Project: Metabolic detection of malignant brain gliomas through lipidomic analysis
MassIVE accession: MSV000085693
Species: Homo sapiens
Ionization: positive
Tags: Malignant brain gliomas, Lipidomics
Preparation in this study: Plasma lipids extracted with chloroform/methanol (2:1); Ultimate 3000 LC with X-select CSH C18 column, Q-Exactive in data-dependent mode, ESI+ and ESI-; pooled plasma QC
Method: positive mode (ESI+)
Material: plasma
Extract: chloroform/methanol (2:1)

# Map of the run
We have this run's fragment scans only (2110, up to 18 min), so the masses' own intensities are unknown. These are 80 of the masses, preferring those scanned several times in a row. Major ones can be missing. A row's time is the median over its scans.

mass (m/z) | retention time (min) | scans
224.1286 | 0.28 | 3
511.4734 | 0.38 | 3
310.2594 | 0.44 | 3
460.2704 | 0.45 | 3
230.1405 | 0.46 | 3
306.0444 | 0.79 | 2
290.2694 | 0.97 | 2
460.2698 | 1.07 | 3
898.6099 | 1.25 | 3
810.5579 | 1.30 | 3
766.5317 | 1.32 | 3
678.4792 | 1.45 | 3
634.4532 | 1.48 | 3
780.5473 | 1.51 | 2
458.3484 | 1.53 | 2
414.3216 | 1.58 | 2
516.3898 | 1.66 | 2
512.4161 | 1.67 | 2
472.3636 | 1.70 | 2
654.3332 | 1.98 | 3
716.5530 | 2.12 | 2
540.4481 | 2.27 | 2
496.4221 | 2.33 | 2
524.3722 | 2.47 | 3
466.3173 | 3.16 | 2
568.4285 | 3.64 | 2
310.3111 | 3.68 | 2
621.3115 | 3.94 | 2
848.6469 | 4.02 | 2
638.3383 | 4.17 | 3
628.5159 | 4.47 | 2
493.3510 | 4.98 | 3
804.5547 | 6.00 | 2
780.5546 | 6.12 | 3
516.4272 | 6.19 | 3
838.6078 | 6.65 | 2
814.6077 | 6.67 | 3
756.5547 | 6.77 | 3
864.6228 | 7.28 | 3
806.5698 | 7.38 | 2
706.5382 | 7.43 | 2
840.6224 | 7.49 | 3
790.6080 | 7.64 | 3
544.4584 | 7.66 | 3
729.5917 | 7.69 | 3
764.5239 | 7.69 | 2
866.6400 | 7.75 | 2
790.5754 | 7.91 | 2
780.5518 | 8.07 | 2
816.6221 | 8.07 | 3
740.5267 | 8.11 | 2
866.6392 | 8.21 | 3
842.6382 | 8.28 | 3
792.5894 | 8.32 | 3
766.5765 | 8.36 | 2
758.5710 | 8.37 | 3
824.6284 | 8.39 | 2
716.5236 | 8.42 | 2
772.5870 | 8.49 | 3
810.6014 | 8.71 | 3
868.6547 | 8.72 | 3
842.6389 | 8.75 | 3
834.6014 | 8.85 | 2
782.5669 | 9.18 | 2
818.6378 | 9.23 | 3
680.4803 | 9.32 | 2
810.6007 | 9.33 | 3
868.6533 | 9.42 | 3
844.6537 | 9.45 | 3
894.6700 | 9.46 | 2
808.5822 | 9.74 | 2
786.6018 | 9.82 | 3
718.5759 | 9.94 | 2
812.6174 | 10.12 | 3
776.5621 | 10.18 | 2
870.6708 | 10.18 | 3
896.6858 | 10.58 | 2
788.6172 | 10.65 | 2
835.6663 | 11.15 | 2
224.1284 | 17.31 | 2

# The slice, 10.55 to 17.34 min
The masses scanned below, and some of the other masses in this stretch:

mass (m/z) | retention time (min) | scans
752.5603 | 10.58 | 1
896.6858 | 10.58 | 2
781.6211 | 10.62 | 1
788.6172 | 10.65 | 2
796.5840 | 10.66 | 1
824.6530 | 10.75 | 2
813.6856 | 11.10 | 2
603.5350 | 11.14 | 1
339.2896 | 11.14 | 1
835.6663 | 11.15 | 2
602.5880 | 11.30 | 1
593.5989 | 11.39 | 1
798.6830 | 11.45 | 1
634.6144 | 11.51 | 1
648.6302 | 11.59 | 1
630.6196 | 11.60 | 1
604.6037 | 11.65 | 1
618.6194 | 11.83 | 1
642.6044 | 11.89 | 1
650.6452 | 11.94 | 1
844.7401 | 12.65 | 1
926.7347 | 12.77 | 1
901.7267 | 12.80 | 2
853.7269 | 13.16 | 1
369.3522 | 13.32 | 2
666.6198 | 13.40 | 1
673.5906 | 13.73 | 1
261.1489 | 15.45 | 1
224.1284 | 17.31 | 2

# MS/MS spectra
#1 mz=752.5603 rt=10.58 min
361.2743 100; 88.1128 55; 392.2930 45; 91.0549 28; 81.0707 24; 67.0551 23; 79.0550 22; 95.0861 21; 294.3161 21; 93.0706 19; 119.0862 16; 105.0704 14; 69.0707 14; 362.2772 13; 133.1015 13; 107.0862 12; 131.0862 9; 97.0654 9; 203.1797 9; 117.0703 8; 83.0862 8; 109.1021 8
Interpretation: Composition C43H79NO7P+; not identified further. Likely class: Glycerophospholipids.
Peak assignments:
- 203.1797 C15H23+
- 133.1015 C10H13+
- 131.0862 C10H11+
- 119.0862 C9H11+
- 117.0703 C9H9+
- 109.1021 C8H13+
- 107.0862 C8H11+
- 105.0704 C8H9+
- 97.0654 C6H9O+
- 95.0861 C7H11+
- 93.0706 C7H9+
- 91.0549 C7H7+
- 88.1128 C5H14N+
- 83.0862 C6H11+
- 81.0707 C6H9+
- 79.0550 C6H7+
- 69.0707 C5H9+
- 67.0551 C5H7+

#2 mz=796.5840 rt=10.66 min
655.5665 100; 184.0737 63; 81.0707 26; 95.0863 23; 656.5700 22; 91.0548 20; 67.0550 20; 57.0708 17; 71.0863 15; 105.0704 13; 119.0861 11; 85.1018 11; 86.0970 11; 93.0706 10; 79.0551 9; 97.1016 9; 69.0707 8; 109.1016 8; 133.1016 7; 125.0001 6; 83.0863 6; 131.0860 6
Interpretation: Composition C45H83NO8P+; not identified further. Likely class: Glycerophospholipids.
Peak assignments:
- 184.0737 C5H15NO4P+
- 133.1016 C10H13+
- 131.0860 C10H11+
- 125.0001 C2H6O4P+
- 119.0861 C9H11+
- 109.1016 C8H13+
- 105.0704 C8H9+
- 97.1016 C7H13+
- 95.0863 C7H11+
- 93.0706 C7H9+
- 91.0548 C7H7+
- 86.0970 C5H12N+
- 85.1018 C6H13+
- 83.0863 C6H11+
- 81.0707 C6H9+
- 79.0551 C6H7+
- 71.0863 C5H11+
- 69.0707 C5H9+
- 67.0550 C5H7+
- 57.0708 C4H9+

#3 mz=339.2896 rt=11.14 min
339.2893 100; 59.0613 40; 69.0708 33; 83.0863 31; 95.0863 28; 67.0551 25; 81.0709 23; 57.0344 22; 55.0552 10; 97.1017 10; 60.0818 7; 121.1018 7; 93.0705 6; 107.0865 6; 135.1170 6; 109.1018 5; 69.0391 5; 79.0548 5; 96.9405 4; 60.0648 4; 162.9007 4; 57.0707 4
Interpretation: By mass alone: 121.1018 C9H13+, 109.1018 C8H13+, 107.0865 C8H11+, 97.1017 C7H13+, 95.0863 C7H11+, 93.0705 C7H9+, 83.0863 C6H11+, 81.0709 C6H9+, 79.0548 C6H7+, 69.0708 C5H9+, 67.0551 C5H7+, 57.0707 C4H9+.

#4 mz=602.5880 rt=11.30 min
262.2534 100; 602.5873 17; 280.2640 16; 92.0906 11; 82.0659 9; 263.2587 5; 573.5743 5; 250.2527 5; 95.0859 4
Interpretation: Composition C40H76NO2+; not identified further.

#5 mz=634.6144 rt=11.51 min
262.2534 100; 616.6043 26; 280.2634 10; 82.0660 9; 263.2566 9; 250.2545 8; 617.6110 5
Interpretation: Composition C41H80NO3+; not identified further.

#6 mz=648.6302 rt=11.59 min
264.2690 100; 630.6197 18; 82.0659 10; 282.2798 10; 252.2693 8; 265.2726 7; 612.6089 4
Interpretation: Level 3: Cer 18:1;O2/24:1 | C42H81NO3 | [M+H]+. Double-bond positions are not determined.
Peak assignments:
- 282.2798 C18H36NO+
- 252.2693 C17H34N+
- 82.0659 C5H8N+

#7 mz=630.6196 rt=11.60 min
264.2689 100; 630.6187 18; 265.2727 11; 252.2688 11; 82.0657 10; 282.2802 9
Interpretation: Appears at about the same time as scan 6, and together they fit one molecule, C42H81NO3, as [M+H]+ there and [M+H-H2O]+ here. So this ion is probably C42H80NO2+.

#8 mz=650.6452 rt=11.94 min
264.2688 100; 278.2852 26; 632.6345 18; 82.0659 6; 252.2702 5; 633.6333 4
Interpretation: Composition C42H84NO3+; not identified further.

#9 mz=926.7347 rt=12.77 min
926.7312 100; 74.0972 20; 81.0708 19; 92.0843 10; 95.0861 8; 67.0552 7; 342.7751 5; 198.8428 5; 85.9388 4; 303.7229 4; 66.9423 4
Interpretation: Best ion formula, uncertain: C59H98NaO6+. The selected precursor is its M+1 isotope peak.

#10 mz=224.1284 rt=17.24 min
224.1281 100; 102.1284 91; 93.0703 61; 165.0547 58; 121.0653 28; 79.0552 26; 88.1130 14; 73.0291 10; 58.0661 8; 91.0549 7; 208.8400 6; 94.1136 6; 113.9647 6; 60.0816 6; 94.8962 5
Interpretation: Composition C12H18NO3+; not identified further.
Peak assignments:
- 224.1281 C12H18NO3+ (precursor)
- 165.0547 C9H9O3+ loss of C3H9N
- 121.0653 C8H9O+
- 93.0703 C7H9+
- 91.0549 C7H7+
- 88.1130 C5H14N+
- 79.0552 C6H7+
- 73.0291 C3H5O2+
- 60.0816 C3H10N+
- 58.0661 C3H8N+

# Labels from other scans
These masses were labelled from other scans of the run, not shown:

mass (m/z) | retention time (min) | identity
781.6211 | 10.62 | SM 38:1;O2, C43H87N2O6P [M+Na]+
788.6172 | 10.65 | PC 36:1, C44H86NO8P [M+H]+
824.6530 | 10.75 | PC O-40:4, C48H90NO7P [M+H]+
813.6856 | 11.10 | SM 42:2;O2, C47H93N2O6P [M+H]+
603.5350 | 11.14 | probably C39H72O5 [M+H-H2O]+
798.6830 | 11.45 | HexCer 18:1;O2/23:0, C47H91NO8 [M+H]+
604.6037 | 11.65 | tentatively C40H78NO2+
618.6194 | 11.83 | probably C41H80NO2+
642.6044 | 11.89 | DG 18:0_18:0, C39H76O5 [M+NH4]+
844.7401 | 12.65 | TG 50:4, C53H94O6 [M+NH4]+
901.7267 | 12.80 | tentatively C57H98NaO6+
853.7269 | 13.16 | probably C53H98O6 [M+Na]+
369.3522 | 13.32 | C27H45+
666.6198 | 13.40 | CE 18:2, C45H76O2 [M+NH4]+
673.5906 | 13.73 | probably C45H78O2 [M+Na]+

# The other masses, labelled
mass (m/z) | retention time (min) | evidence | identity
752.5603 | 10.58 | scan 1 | C43H79NO7P+
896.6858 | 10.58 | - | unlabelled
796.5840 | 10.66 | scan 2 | C45H83NO8P+
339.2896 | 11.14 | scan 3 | unlabelled
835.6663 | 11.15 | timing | probably [M+Na]+ of the molecule that gives 813.6856 (SM 42:2;O2)
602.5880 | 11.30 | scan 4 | probably C40H76NO2+
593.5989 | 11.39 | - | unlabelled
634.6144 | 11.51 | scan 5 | probably C41H80NO3+
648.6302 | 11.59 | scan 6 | Cer 18:1;O2/24:1, C42H81NO3 [M+H]+
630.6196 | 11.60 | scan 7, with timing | probably [M+H-H2O]+ of the molecule that gives 648.6302 (Cer 18:1;O2/24:1)
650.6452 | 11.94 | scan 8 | probably C42H84NO3+
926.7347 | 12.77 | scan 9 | perhaps an isotope peak of C59H98NaO6+
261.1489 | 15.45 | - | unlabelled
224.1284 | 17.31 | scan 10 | C12H18NO3+

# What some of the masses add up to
- At 11.10 min, 2 masses probably come from one molecule, SM 42:2;O2 (C47H93N2O6P): 813.6856 [M+H]+ and 835.6663 [M+Na]+.
- At 11.59 min, 2 masses probably come from one molecule, Cer 18:1;O2/24:1 (C42H81NO3): 648.6302 [M+H]+ and 630.6196 [M+H-H2O]+.